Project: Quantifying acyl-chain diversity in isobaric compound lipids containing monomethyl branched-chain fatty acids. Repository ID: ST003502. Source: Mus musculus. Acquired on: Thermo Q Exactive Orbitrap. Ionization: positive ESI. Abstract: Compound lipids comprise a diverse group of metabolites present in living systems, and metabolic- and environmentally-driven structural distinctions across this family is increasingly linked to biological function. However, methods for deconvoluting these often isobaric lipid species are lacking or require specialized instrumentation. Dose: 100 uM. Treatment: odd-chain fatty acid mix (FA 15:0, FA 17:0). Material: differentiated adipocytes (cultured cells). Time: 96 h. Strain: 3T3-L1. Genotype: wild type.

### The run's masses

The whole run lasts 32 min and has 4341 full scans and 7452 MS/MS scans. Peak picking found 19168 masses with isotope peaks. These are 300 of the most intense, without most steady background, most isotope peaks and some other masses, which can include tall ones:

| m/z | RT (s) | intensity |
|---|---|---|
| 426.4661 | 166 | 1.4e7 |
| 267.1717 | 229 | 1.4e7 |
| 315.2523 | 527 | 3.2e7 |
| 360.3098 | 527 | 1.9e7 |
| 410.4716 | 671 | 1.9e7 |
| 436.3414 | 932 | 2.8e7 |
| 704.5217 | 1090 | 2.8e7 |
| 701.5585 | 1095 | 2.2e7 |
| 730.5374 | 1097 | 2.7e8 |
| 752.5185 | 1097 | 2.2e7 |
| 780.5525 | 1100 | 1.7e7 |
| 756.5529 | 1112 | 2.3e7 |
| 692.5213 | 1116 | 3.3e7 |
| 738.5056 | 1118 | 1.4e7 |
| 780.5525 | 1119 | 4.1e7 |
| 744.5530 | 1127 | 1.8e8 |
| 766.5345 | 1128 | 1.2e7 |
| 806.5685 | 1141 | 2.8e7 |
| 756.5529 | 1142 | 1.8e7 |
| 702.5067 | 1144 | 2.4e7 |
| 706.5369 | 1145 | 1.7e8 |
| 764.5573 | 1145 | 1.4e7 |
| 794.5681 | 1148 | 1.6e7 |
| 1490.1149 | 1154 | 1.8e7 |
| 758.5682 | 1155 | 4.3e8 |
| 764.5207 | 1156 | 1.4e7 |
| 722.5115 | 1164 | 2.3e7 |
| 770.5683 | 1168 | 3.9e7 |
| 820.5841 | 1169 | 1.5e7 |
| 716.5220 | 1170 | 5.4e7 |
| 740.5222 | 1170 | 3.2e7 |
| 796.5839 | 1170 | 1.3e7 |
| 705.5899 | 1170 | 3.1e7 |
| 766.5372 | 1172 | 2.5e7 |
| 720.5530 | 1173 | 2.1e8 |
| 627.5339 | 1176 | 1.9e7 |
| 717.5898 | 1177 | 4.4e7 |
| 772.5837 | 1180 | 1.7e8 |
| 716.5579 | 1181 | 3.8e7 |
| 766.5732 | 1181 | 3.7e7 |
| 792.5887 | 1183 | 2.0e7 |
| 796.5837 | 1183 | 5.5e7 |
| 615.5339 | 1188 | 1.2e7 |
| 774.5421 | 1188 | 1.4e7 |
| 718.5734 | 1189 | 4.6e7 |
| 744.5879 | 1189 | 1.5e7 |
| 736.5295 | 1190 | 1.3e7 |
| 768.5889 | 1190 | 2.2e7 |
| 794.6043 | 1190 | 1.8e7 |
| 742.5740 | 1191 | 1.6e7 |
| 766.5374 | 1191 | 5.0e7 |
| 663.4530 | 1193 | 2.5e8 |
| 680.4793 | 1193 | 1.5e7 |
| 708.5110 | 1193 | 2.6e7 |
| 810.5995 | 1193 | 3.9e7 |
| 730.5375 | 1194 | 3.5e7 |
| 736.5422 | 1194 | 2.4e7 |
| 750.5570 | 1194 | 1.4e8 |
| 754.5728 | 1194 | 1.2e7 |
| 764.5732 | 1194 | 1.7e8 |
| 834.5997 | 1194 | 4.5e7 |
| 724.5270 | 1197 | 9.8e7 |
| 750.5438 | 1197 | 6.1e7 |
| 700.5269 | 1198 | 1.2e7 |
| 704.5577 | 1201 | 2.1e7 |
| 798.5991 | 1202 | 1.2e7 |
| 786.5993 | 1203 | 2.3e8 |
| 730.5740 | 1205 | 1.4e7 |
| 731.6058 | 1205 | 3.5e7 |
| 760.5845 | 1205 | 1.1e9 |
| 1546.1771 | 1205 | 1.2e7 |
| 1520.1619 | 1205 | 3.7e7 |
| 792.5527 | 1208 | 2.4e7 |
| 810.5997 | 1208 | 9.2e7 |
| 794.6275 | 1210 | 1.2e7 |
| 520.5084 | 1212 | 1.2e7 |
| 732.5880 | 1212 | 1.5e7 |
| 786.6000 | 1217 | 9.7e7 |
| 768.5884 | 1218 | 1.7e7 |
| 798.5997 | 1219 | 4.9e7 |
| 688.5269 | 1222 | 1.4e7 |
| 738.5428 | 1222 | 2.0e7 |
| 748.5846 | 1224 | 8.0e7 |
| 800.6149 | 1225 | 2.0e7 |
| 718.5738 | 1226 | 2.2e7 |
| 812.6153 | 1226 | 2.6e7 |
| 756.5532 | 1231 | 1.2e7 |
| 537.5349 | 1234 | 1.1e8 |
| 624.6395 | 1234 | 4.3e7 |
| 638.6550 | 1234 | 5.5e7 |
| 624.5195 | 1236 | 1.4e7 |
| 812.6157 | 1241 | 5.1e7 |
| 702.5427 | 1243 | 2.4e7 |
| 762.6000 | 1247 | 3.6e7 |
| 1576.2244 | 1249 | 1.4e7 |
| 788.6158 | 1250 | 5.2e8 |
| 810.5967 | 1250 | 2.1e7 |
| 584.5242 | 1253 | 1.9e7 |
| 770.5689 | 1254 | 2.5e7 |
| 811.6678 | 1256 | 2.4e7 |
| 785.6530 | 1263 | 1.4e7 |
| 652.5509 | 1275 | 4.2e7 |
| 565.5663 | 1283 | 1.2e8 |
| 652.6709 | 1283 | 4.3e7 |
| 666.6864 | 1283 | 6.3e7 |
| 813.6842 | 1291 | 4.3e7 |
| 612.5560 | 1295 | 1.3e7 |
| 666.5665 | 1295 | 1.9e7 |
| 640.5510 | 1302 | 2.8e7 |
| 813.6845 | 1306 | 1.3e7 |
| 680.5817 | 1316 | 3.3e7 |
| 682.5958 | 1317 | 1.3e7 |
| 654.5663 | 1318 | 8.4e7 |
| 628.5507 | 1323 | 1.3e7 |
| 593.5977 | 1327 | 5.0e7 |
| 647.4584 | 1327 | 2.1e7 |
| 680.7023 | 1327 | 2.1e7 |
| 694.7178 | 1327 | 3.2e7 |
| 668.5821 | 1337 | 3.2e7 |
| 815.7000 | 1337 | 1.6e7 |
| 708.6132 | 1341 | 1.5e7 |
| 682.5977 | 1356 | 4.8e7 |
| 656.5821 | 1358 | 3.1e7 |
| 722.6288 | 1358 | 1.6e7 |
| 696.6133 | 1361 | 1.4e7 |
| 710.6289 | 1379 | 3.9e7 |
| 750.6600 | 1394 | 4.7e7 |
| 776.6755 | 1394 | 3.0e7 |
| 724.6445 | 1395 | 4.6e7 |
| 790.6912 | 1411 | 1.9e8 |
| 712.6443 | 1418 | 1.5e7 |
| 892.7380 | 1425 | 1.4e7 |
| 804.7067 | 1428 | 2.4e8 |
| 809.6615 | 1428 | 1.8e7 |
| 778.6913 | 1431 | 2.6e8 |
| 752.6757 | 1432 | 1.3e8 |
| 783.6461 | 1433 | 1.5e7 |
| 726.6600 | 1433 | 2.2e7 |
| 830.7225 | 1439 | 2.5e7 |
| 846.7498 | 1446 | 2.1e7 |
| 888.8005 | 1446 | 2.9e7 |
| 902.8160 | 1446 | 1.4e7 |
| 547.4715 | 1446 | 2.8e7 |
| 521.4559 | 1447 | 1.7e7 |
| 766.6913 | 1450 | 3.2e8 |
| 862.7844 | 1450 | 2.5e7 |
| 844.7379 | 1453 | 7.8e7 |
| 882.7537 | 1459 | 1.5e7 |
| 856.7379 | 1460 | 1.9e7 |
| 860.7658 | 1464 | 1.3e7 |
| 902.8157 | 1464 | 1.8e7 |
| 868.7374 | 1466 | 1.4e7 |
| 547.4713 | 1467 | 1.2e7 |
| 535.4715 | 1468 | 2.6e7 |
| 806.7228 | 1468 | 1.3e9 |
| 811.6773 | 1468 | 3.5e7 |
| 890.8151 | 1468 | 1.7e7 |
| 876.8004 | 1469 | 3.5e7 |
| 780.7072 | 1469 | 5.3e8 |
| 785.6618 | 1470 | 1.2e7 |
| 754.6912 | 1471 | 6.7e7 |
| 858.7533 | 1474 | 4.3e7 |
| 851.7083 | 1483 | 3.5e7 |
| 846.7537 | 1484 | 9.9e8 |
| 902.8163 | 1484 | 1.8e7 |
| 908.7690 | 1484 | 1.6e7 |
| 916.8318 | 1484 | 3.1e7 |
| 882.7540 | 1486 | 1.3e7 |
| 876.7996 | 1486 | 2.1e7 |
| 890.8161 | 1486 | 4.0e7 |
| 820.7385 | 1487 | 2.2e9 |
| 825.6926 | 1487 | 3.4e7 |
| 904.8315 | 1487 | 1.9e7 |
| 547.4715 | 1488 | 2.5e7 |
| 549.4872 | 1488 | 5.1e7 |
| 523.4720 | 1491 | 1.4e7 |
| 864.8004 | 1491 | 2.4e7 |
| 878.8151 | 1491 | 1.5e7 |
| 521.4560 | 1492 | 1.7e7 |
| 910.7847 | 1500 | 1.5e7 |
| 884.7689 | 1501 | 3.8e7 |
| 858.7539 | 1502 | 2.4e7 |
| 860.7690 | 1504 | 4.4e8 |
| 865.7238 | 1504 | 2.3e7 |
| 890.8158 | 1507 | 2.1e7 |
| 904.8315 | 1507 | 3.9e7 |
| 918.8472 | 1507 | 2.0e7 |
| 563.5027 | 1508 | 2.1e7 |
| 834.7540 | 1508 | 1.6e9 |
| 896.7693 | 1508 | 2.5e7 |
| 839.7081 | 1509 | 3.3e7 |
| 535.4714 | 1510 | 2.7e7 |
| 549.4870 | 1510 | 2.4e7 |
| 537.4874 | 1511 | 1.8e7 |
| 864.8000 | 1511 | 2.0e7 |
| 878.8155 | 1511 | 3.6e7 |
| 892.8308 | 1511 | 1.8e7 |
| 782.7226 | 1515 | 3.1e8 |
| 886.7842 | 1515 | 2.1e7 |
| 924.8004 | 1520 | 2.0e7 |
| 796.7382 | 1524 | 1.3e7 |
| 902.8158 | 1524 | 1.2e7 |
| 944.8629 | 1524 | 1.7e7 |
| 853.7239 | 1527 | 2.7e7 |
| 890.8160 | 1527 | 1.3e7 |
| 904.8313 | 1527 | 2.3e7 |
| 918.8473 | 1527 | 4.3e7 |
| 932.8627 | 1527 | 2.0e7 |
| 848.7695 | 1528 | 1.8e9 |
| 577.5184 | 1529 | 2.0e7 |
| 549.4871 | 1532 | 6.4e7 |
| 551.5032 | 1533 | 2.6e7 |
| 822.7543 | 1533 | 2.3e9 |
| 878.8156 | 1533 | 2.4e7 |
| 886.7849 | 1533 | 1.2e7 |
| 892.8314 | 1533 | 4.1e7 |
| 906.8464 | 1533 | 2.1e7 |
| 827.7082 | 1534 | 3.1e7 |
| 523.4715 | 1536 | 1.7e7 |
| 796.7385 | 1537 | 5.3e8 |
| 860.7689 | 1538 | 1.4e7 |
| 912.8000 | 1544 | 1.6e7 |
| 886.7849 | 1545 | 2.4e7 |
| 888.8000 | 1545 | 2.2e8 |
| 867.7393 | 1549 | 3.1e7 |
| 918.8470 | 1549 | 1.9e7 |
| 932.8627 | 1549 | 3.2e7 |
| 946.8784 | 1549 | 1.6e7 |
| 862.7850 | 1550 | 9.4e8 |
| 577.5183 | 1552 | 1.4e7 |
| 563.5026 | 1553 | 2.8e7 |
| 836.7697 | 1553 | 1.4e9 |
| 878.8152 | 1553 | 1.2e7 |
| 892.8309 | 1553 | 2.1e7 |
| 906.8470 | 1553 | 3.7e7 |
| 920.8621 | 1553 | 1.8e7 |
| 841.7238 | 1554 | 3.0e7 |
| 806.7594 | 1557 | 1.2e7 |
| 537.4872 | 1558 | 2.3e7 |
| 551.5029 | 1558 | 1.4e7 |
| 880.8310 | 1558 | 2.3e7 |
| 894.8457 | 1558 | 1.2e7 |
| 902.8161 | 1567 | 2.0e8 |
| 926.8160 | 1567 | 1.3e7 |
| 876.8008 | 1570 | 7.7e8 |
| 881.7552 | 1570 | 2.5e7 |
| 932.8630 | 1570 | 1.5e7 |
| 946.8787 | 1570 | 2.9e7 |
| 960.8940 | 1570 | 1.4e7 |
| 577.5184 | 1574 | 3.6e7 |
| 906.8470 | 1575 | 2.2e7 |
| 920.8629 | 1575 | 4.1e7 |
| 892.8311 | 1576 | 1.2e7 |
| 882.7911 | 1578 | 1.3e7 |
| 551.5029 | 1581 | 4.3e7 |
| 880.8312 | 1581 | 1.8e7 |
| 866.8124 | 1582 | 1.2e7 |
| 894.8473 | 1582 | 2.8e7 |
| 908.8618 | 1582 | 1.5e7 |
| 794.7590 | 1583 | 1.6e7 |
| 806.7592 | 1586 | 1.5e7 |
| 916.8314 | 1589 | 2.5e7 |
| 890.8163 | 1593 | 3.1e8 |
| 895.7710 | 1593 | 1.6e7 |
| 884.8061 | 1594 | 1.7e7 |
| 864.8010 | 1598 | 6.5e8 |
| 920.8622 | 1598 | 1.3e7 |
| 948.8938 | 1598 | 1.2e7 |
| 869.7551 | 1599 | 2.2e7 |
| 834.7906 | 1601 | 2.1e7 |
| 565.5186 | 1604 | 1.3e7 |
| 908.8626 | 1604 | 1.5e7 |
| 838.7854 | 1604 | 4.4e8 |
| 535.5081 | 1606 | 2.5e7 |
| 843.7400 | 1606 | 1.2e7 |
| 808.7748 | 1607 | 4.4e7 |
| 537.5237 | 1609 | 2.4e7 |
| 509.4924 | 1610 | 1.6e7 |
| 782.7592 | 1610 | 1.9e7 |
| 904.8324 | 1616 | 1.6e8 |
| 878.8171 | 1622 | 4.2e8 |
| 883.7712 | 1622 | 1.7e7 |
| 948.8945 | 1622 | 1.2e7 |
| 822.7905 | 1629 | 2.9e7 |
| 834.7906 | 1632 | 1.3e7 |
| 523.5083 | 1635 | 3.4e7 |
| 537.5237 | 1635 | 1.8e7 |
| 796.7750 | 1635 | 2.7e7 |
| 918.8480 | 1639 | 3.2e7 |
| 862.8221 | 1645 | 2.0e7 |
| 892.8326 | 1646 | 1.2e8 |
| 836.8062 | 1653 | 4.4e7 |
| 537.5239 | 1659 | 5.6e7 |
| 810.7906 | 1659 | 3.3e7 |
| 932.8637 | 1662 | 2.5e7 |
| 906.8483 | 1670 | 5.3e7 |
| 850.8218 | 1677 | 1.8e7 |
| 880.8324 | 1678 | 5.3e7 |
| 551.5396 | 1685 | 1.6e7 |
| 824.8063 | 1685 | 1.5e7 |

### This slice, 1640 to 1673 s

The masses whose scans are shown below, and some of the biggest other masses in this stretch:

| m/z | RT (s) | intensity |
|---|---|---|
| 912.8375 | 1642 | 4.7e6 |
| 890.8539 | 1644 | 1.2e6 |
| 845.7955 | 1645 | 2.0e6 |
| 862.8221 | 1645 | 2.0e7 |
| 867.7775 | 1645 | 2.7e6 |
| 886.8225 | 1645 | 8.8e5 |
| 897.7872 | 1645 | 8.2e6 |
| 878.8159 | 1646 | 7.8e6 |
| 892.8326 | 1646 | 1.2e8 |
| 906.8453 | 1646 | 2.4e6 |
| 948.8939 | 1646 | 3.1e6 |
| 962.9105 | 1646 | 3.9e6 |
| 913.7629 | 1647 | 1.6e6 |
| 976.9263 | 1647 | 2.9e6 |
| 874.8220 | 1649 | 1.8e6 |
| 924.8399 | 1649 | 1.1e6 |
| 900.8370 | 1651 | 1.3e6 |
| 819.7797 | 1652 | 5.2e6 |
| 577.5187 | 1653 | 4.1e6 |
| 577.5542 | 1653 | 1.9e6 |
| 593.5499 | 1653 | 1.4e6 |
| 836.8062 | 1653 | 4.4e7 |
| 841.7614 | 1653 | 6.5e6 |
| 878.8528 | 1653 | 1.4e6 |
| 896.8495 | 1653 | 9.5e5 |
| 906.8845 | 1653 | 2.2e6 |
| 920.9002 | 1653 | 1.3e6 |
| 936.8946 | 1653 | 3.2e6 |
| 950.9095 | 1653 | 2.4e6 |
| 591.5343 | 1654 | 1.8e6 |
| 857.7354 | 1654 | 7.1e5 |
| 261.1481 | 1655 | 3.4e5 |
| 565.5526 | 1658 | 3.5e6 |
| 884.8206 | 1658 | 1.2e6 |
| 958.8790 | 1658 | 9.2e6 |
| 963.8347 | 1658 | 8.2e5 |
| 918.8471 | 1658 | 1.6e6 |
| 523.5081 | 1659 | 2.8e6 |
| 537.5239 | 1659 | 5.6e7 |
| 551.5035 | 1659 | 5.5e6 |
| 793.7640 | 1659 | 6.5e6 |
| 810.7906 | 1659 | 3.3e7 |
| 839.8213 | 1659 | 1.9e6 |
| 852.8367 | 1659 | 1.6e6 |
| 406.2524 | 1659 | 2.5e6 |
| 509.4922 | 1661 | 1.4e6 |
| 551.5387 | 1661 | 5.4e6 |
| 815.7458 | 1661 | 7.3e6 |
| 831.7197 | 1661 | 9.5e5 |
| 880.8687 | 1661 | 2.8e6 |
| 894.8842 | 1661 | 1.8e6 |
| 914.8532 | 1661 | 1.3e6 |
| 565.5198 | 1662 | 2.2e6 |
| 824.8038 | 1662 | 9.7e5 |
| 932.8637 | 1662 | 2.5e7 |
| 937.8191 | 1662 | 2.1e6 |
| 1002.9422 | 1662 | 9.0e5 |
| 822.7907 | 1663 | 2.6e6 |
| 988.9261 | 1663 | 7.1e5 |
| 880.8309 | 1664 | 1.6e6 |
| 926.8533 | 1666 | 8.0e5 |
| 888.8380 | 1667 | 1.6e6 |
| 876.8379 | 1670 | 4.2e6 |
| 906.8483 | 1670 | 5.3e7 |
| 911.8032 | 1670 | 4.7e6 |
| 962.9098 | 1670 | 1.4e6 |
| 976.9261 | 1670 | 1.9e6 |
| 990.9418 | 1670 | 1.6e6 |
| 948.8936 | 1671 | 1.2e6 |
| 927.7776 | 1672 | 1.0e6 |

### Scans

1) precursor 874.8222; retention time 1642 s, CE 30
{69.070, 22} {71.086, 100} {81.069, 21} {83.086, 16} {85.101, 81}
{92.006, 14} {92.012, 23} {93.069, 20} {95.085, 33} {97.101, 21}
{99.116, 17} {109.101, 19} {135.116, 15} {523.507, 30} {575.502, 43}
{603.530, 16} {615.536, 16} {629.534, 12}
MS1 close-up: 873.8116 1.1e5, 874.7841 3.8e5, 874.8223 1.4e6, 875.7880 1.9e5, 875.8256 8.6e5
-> Tentative composition C56H108NO5+.
Peaks: 69.070 C5H9+; 71.086 C5H11+; 81.069 C6H9+; 83.086 C6H11+; 85.101 C6H13+; 93.069 C7H9+; 95.085 C7H11+; 97.101 C7H13+; 99.116 C7H15+; 109.101 C8H13+; 135.116 C10H15+; 523.507 C34H67O3+; 575.502 C37H67O4+

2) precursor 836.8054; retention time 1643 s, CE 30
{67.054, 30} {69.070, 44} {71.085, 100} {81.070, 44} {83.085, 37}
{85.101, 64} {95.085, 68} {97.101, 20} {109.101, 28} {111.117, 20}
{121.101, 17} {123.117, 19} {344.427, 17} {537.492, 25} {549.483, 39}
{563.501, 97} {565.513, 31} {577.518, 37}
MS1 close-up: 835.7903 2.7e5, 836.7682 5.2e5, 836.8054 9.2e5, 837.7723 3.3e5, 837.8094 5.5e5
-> Likely formula C53H102O5 ([M+NH4]+, ion C53H106NO5+). Estimated probability 0.83.
Peaks: 67.054 C5H7+; 69.070 C5H9+; 71.085 C5H11+; 81.070 C6H9+; 83.085 C6H11+; 85.101 C6H13+; 95.085 C7H11+; 97.101 C7H13+; 109.101 C8H13+; 111.117 C8H15+; 121.101 C9H13+; 123.117 C9H15+

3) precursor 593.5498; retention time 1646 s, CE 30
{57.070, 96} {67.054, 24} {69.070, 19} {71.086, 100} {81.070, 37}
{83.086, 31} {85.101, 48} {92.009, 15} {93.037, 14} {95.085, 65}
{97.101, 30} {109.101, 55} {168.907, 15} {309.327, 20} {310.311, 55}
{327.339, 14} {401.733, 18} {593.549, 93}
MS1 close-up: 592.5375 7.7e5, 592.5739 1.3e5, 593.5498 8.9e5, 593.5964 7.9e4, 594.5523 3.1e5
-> Tentative composition C38H73O4+.
Peaks: 57.070 C4H9+; 67.054 C5H7+; 69.070 C5H9+; 71.086 C5H11+; 81.070 C6H9+; 83.086 C6H11+; 85.101 C6H13+; 95.085 C7H11+; 97.101 C7H13+; 109.101 C8H13+; 593.549 precursor

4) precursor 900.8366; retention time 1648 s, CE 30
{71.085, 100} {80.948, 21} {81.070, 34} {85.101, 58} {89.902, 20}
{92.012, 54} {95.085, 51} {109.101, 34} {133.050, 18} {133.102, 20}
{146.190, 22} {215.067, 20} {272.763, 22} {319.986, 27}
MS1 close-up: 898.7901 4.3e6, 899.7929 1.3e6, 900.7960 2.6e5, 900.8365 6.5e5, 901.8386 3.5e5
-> Tentative composition C56H111NNaO5+. This ion alone may not settle the call. Estimated probability 0.77.
Peaks: 71.085 C5H11+; 81.070 C6H9+; 85.101 C6H13+; 95.085 C7H11+; 109.101 C8H13+

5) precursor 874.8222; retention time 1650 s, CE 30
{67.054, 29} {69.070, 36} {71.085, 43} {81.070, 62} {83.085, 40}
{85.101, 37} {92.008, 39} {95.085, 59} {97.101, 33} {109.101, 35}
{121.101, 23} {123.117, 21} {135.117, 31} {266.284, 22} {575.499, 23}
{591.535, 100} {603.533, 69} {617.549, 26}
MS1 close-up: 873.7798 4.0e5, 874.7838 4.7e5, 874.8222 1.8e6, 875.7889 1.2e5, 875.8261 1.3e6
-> Tentative composition C56H108NO5+. Estimated probability 0.81.
Peaks: 67.054 C5H7+; 69.070 C5H9+; 71.085 C5H11+; 81.070 C6H9+; 83.085 C6H11+; 85.101 C6H13+; 95.085 C7H11+; 97.101 C7H13+; 109.101 C8H13+; 121.101 C9H13+; 123.117 C9H15+; 135.117 C10H15+; 266.284 C18H36N+; 591.535 C38H71O4+; 603.533 C39H71O4+; 617.549 C40H73O4+

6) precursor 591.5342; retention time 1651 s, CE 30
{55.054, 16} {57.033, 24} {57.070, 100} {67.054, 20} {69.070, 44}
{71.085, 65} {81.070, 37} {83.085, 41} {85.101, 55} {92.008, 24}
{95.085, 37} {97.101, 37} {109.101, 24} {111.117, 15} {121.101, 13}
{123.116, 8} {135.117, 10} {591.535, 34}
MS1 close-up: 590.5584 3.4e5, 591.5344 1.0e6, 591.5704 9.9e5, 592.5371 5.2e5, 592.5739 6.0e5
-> Likely formula C38H72O5 ([M+H-H2O]+, ion C38H71O4+). Estimated probability 0.94. Likely class: Glycerolipids.
Peaks: 55.054 C4H7+; 57.033 C3H5O+; 57.070 C4H9+; 67.054 C5H7+; 69.070 C5H9+; 71.085 C5H11+; 81.070 C6H9+; 83.085 C6H11+; 85.101 C6H13+; 95.085 C7H11+; 97.101 C7H13+; 109.101 C8H13+; 111.117 C8H15+; 121.101 C9H13+; 123.116 C9H15+; 135.117 C10H15+; 591.535 precursor

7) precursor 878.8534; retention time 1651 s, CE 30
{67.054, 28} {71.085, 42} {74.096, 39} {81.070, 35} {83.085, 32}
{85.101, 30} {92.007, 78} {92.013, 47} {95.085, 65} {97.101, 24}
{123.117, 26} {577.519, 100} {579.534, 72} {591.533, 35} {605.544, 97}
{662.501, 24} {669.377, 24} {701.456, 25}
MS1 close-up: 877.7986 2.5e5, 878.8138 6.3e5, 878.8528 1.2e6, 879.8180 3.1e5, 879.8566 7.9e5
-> Tentative composition C56H112NO5+. Much of the strong signal is not assigned to this ion.

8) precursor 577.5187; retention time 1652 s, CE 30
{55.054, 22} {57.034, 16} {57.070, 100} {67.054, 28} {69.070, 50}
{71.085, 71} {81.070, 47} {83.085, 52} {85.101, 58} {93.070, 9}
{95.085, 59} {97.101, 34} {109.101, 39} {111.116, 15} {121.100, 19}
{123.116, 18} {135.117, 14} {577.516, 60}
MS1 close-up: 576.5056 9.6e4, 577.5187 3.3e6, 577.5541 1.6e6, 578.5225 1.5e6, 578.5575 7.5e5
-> The ion is C37H69O4+. Estimated probability 1.00. Likely class: Glycerolipids.
Peaks: 55.054 C4H7+; 57.034 C3H5O+; 57.070 C4H9+; 67.054 C5H7+; 69.070 C5H9+; 71.085 C5H11+; 81.070 C6H9+; 83.085 C6H11+; 85.101 C6H13+; 93.070 C7H9+; 95.085 C7H11+; 97.101 C7H13+; 109.101 C8H13+; 111.116 C8H15+; 121.100 C9H13+; 123.116 C9H15+; 135.117 C10H15+; 577.516 precursor

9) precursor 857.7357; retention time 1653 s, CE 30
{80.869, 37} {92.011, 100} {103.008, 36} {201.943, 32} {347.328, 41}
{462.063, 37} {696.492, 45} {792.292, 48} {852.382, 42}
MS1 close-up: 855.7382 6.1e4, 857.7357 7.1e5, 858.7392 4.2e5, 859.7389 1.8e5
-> Elutes with scan 2, and the two masses fit one molecule, C53H102O5, as [M+NH4]+ there and [M+K]+ here. So this ion is probably C53H102KO5+.

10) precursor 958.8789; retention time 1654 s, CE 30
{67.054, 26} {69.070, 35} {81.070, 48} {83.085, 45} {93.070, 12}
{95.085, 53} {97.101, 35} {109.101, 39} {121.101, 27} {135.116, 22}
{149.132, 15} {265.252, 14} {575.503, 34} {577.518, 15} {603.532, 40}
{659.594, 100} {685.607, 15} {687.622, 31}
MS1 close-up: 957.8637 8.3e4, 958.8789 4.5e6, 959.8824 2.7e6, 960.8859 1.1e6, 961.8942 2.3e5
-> Level 3: TG 58:3 | C61H112O6 | [M+NH4]+.
Peaks: 67.054 C5H7+; 69.070 C5H9+; 81.070 C6H9+; 83.085 C6H11+; 93.070 C7H9+; 95.085 C7H11+; 97.101 C7H13+; 109.101 C8H13+; 121.101 C9H13+; 135.116 C10H15+; 149.132 C11H17+; 265.252 C18H33O+; 575.503 C37H67O4+; 577.518 C37H69O4+; 603.532 C39H71O4+; 659.594 C43H79O4+

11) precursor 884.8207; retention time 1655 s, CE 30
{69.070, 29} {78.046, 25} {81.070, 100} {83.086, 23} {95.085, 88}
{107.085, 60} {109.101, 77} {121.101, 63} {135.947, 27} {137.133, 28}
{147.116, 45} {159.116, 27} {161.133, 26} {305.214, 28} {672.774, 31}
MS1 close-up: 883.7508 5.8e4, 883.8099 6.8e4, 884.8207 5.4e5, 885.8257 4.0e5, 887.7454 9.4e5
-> Low-mass fragments fit 161.133 C12H17+, 159.116 C12H15+, 147.116 C11H15+, 121.101 C9H13+, 109.101 C8H13+, 107.085 C8H11+, 95.085 C7H11+, 83.086 C6H11+, 81.070 C6H9+, 69.070 C5H9+. No formula scored well. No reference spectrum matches.

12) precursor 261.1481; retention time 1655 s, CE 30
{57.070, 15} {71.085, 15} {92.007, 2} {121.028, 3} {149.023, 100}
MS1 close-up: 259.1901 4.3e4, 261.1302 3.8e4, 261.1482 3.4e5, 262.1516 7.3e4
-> The ion is C16H21O3+. Estimated probability 1.00. Likely class: Benzene and substituted derivatives.
Peaks: 57.070 C4H9+; 71.085 C5H11+; 149.023 C8H5O3+

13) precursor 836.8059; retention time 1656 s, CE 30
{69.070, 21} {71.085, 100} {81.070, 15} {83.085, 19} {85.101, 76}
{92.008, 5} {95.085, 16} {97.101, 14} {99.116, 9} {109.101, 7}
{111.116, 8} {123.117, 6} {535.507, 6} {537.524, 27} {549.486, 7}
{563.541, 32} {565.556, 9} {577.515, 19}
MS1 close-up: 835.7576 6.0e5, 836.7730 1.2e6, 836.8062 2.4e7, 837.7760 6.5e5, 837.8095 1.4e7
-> Likely formula C53H102O5 ([M+NH4]+, ion C53H106NO5+). Estimated probability 0.98. Likely class: Glycerolipids.
Peaks: 69.070 C5H9+; 71.085 C5H11+; 81.070 C6H9+; 83.085 C6H11+; 85.101 C6H13+; 95.085 C7H11+; 97.101 C7H13+; 99.116 C7H15+; 109.101 C8H13+; 111.116 C8H15+; 123.117 C9H15+; 535.507 C35H67O3+; 537.524 C35H69O3+

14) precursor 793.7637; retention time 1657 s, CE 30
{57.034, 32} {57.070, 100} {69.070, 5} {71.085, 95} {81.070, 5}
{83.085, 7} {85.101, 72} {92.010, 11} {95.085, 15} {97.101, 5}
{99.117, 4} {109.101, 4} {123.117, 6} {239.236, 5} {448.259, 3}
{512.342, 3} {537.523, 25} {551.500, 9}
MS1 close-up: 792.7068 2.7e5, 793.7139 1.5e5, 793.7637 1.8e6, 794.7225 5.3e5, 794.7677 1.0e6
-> Likely formula C51H100O5 ([M+H]+, ion C51H101O5+). Estimated probability 0.93. Likely class: Glycerolipids.
Peaks: 57.034 C3H5O+; 57.070 C4H9+; 69.070 C5H9+; 71.085 C5H11+; 81.070 C6H9+; 83.085 C6H11+; 85.101 C6H13+; 95.085 C7H11+; 97.101 C7H13+; 123.117 C9H15+; 239.236 C16H31O+; 537.523 C35H69O3+

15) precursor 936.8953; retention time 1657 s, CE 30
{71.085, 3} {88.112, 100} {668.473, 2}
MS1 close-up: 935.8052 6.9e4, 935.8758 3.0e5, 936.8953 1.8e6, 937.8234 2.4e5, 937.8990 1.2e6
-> Tentative composition C59H118NO6+. Estimated probability 0.78.

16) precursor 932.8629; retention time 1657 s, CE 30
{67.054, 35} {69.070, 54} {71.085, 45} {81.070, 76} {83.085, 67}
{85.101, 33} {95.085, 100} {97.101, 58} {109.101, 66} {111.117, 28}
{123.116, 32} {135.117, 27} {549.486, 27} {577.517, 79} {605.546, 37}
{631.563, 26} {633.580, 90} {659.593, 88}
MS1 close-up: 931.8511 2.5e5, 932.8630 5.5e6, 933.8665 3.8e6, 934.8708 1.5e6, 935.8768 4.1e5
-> The ion is C59H114NO6+. Estimated probability 1.00. Likely class: Glycerolipids.
Peaks: 67.054 C5H7+; 69.070 C5H9+; 71.085 C5H11+; 81.070 C6H9+; 83.085 C6H11+; 85.101 C6H13+; 95.085 C7H11+; 97.101 C7H13+; 109.101 C8H13+; 111.117 C8H15+; 123.116 C9H15+; 135.117 C10H15+; 549.486 C35H65O4+; 577.517 C37H69O4+; 631.563 C41H75O4+; 633.580 C41H77O4+

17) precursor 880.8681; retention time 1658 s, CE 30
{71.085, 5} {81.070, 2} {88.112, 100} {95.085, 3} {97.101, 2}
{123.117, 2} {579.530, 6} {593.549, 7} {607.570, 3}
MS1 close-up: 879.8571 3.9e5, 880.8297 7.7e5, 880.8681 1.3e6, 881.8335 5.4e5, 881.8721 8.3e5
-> Tentative composition C56H114NO5+. Estimated probability 0.65.
Peaks: 71.085 C5H11+

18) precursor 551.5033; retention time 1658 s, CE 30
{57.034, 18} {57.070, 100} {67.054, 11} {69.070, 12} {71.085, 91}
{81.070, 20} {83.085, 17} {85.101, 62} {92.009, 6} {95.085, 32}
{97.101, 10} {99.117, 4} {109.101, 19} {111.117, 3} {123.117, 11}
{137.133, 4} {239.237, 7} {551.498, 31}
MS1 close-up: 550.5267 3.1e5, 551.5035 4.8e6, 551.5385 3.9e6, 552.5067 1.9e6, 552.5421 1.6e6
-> The ion is C35H67O4+. Estimated probability 1.00. Likely class: Glycerolipids.
Peaks: 57.034 C3H5O+; 57.070 C4H9+; 67.054 C5H7+; 69.070 C5H9+; 71.085 C5H11+; 81.070 C6H9+; 83.085 C6H11+; 85.101 C6H13+; 95.085 C7H11+; 97.101 C7H13+; 99.117 C7H15+; 109.101 C8H13+; 123.117 C9H15+; 137.133 C10H17+; 239.237 C16H31O+; 551.498 precursor

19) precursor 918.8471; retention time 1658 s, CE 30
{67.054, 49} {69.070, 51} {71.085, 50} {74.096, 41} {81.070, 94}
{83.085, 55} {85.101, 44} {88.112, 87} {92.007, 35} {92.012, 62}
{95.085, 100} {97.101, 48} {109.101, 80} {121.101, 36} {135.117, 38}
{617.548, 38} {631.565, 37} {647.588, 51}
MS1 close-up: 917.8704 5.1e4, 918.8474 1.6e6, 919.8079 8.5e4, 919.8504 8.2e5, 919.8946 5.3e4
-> The ion is C58H112NO6+. Estimated probability 0.98.
Peaks: 67.054 C5H7+; 69.070 C5H9+; 71.085 C5H11+; 81.070 C6H9+; 83.085 C6H11+; 85.101 C6H13+; 95.085 C7H11+; 97.101 C7H13+; 109.101 C8H13+; 121.101 C9H13+; 135.117 C10H15+; 617.548 C40H73O4+; 631.565 C41H75O4+

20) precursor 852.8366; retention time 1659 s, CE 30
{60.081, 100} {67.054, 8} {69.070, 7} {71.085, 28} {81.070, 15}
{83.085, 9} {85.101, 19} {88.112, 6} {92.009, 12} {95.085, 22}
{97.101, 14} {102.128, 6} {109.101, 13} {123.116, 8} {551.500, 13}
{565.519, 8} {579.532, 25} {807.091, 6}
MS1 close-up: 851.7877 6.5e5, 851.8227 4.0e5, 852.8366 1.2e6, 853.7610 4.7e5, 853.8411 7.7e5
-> Tentative composition C54H110NO5+. Estimated probability 0.53.
Peaks: 67.054 C5H7+; 69.070 C5H9+; 71.085 C5H11+; 81.070 C6H9+; 83.085 C6H11+; 85.101 C6H13+; 95.085 C7H11+; 97.101 C7H13+; 109.101 C8H13+; 123.116 C9H15+

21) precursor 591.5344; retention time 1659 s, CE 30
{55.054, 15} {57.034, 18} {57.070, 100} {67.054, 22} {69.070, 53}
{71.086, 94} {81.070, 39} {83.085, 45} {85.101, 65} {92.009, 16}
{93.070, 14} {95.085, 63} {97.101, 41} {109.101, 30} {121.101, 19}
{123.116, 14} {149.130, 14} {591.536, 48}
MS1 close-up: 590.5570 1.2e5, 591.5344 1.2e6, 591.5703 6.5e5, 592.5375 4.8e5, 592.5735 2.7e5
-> The ion is C38H71O4+. Estimated probability 1.00. Likely class: Glycerolipids.
Peaks: 55.054 C4H7+; 57.034 C3H5O+; 57.070 C4H9+; 67.054 C5H7+; 69.070 C5H9+; 71.086 C5H11+; 81.070 C6H9+; 83.085 C6H11+; 85.101 C6H13+; 93.070 C7H9+; 95.085 C7H11+; 97.101 C7H13+; 109.101 C8H13+; 121.101 C9H13+; 123.116 C9H15+; 591.536 precursor

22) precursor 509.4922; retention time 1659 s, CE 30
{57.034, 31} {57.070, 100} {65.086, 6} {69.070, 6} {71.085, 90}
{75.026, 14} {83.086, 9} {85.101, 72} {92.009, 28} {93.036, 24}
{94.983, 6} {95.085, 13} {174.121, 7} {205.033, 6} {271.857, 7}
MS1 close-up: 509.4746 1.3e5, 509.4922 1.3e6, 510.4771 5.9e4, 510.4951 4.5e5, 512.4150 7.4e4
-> Tentative composition C33H65O3+. Estimated probability 0.80.
Peaks: 57.034 C3H5O+; 57.070 C4H9+; 69.070 C5H9+; 71.085 C5H11+; 83.086 C6H11+; 85.101 C6H13+; 95.085 C7H11+

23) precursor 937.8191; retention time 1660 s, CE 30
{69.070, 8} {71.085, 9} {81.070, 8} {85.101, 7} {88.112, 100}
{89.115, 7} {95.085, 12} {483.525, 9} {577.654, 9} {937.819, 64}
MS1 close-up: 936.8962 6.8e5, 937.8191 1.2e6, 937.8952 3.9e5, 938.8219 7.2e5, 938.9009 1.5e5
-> The ion is C59H110NaO6+. This ion alone may not settle the call. Much of the strong signal is not assigned to this ion.

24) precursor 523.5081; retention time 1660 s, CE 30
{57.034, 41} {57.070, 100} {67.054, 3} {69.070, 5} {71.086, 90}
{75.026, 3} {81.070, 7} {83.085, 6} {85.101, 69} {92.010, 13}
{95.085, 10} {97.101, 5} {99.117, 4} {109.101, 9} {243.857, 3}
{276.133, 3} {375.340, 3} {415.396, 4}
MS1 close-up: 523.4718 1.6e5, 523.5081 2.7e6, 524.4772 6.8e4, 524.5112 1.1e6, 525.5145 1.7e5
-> Tentative composition C34H67O3+. Estimated probability 0.62.
Peaks: 57.034 C3H5O+; 57.070 C4H9+; 69.070 C5H9+; 71.086 C5H11+; 81.070 C6H9+; 83.085 C6H11+; 85.101 C6H13+; 95.085 C7H11+; 97.101 C7H13+; 109.101 C8H13+

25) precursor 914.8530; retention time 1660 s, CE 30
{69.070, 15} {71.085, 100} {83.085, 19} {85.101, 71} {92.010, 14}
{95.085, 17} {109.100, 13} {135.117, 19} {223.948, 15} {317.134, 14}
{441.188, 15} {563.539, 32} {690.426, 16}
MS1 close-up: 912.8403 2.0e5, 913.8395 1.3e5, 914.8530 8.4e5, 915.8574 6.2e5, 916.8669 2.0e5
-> Tentative composition C59H112NO5+. This ion alone may not settle the call. Estimated probability 0.81.
Peaks: 69.070 C5H9+; 71.085 C5H11+; 83.085 C6H11+; 85.101 C6H13+; 95.085 C7H11+; 109.100 C8H13+; 135.117 C10H15+; 563.539 C37H71O3+

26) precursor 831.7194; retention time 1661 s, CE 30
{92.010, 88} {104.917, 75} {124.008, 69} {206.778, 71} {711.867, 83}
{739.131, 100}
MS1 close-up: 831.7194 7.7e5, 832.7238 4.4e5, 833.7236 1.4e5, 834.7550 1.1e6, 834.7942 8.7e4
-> Tentative composition C51H100KO5+. This ion alone may not settle the call. Much of the strong signal is not assigned to this ion.

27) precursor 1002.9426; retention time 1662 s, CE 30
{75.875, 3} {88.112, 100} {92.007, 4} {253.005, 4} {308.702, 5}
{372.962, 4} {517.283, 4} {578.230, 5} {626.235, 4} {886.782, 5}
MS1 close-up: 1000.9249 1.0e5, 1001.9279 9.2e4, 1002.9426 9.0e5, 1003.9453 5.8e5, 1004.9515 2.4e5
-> Tentative composition C64H124NO6+. Estimated probability 0.63.

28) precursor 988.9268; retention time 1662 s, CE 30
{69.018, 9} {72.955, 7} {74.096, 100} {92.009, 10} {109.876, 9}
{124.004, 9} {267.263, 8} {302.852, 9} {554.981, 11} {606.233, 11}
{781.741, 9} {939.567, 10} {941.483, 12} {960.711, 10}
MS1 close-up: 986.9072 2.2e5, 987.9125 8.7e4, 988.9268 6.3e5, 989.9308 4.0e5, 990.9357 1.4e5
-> Tentative composition C63H122NO6+. Estimated probability 0.71.

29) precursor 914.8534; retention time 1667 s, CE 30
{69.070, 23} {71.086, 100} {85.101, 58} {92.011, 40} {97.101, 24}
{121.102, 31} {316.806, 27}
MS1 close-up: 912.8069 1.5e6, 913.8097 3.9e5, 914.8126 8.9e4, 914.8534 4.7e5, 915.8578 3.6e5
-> Tentative composition C59H112NO5+.
Peaks: 69.070 C5H9+; 71.086 C5H11+; 85.101 C6H13+; 97.101 C7H13+

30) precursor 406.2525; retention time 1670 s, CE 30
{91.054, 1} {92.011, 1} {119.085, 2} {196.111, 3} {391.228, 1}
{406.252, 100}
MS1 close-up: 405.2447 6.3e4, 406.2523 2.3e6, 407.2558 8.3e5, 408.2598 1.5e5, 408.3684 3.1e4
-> Tentatively diAMS, CC(C)(c1ccccc1)c1ccc(Nc2ccc(C(C)(C)c3ccccc3)cc2)cc1 (C30H31N, [M+H]+). Estimated probability 0.68. Likely class: Benzene and substituted derivatives.
Chance of each structure for C30H31N [M+H]+: diAMS, CC(C)(c1ccccc1)c1ccc(Nc2ccc(C(C)(C)c3ccccc3)cc2)cc1 0.68; none of these 0.32
Peaks: 91.054 C7H7+; 119.085 C9H11+; 196.111 C14H14N+; 391.228 C29H29N+•; 406.252 precursor

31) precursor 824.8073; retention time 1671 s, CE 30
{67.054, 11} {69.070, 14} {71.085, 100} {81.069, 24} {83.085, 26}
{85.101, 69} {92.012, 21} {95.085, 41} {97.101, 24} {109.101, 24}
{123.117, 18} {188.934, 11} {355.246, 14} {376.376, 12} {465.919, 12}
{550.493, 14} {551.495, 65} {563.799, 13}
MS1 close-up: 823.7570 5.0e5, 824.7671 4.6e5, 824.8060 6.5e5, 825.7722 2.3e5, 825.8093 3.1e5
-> Tentative composition C52H106NO5+.
Peaks: 67.054 C5H7+; 69.070 C5H9+; 71.085 C5H11+; 81.069 C6H9+; 83.085 C6H11+; 85.101 C6H13+; 95.085 C7H11+; 97.101 C7H13+; 109.101 C8H13+; 123.117 C9H15+

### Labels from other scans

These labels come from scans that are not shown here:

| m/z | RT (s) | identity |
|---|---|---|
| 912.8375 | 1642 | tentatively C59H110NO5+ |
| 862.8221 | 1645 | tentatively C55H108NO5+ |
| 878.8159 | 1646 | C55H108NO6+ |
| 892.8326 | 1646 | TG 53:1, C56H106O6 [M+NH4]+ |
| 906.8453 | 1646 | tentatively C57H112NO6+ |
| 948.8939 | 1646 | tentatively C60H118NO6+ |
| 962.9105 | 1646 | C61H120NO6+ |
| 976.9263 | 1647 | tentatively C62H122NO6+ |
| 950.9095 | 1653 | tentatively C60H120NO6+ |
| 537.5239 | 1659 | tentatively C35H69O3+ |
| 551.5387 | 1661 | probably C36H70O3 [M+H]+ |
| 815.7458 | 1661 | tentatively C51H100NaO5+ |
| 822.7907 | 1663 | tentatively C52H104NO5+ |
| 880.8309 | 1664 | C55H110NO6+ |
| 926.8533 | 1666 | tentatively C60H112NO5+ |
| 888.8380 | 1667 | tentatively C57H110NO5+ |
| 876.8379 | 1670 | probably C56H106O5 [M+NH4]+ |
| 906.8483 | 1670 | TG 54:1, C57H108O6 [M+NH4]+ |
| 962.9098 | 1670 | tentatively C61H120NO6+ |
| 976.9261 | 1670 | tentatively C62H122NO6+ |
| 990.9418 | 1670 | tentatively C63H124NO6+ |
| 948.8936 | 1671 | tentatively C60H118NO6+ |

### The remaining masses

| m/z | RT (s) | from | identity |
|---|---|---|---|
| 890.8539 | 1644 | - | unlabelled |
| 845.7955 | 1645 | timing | probably [M+H]+ of the molecule that gives 862.8221 (tentatively C55H104O5) |
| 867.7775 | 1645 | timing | probably [M+Na]+ of the molecule that gives 862.8221 (tentatively C55H104O5) |
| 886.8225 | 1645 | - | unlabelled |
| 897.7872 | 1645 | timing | probably [M+Na]+ of the molecule that gives 892.8326 (TG 53:1) |
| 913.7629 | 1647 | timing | probably [M+K]+ of the molecule that gives 892.8326 (TG 53:1) |
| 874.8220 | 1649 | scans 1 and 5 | tentatively C56H108NO5+ |
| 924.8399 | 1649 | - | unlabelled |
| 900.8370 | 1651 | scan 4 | tentatively C56H111NNaO5+ |
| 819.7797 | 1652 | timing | probably [M+H]+ of the molecule that gives 836.8062 (C53H102O5) |
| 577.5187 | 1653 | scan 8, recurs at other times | C37H69O4+ (perhaps background, or a peak's tail) |
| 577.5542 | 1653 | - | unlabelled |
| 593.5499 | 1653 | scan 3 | tentatively C38H73O4+ |
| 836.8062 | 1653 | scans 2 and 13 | probably C53H102O5 [M+NH4]+ |
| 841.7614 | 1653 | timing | probably [M+Na]+ of the molecule that gives 836.8062 (C53H102O5) |
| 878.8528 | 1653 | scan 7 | tentatively C56H112NO5+ (the spectrum may be mixed) |
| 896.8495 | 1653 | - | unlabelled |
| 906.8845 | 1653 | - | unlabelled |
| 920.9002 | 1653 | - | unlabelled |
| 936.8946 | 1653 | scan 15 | tentatively C59H118NO6+ |
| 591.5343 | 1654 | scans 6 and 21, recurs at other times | probably C38H72O5 [M+H-H2O]+ (perhaps background, or a peak's tail) |
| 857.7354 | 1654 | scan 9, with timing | probably [M+K]+ of the molecule that gives 836.8062 (C53H102O5) |
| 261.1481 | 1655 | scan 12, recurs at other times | C16H21O3+ (perhaps background, or a peak's tail) |
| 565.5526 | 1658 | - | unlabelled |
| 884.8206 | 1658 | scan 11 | unlabelled |
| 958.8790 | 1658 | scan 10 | TG 58:3, C61H112O6 [M+NH4]+ |
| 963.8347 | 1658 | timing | probably [M+Na]+ of the molecule that gives 958.8790 (TG 58:3) |
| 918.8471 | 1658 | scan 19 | C58H112NO6+ |
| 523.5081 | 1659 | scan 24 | tentatively C34H67O3+ |
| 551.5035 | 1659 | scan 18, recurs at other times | C35H67O4+ (perhaps background, or a peak's tail) |
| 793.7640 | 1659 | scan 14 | probably C51H100O5 [M+H]+ |
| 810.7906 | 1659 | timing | probably [M+NH4]+ of the molecule that gives 793.7640 (C51H100O5) |
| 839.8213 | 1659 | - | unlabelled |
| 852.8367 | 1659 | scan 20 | tentatively C54H110NO5+ |
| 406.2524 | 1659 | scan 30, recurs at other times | tentatively diAMS, C30H31N [M+H]+, usually a lab contaminant (perhaps background, or a peak's tail) |
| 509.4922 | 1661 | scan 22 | tentatively C33H65O3+ |
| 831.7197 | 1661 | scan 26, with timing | probably [M+K]+ of the molecule that gives 815.7458 (tentatively C51H100O5) |
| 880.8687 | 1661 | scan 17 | tentatively C56H114NO5+ |
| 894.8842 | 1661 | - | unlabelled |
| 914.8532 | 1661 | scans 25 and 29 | tentatively C59H112NO5+ |
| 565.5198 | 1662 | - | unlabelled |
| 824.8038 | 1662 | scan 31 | tentatively C52H106NO5+ |
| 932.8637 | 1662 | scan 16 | C59H114NO6+ |
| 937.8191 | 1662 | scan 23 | probably C59H110NaO6+ (the spectrum may be mixed) |
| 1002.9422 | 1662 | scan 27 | tentatively C64H124NO6+ |
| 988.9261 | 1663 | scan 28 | tentatively C63H122NO6+ |
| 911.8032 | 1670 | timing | probably [M+Na]+ of the molecule that gives 906.8483 (TG 54:1) |
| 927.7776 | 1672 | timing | probably [M+K]+ of the molecule that gives 906.8483 (TG 54:1) |

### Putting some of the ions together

- At 1645 s, 3 masses probably come from one molecule, C55H104O5: 862.8221 [M+NH4]+, 845.7955 [M+H]+ and 867.7775 [M+Na]+.
- At 1646 s, 3 masses probably come from one molecule, TG 53:1 (C56H106O6): 892.8326 [M+NH4]+, 897.7872 [M+Na]+ and 913.7629 [M+K]+.
- At 1653 s, 4 masses probably come from one molecule, C53H102O5: 836.8062 [M+NH4]+, 819.7797 [M+H]+, 841.7614 [M+Na]+ and 857.7354 [M+K]+.
- At 1658 s, 2 masses probably come from one molecule, TG 58:3 (C61H112O6): 958.8790 [M+NH4]+ and 963.8347 [M+Na]+.
- At 1659 s, 2 masses probably come from one molecule, C51H100O5: 793.7640 [M+H]+ and 810.7906 [M+NH4]+.
- At 1661 s, 2 masses probably come from one molecule, C51H100O5: 815.7458 [M+Na]+ and 831.7197 [M+K]+.
- At 1670 s, 3 masses probably come from one molecule, TG 54:1 (C57H108O6): 906.8483 [M+NH4]+, 911.8032 [M+Na]+ and 927.7776 [M+K]+.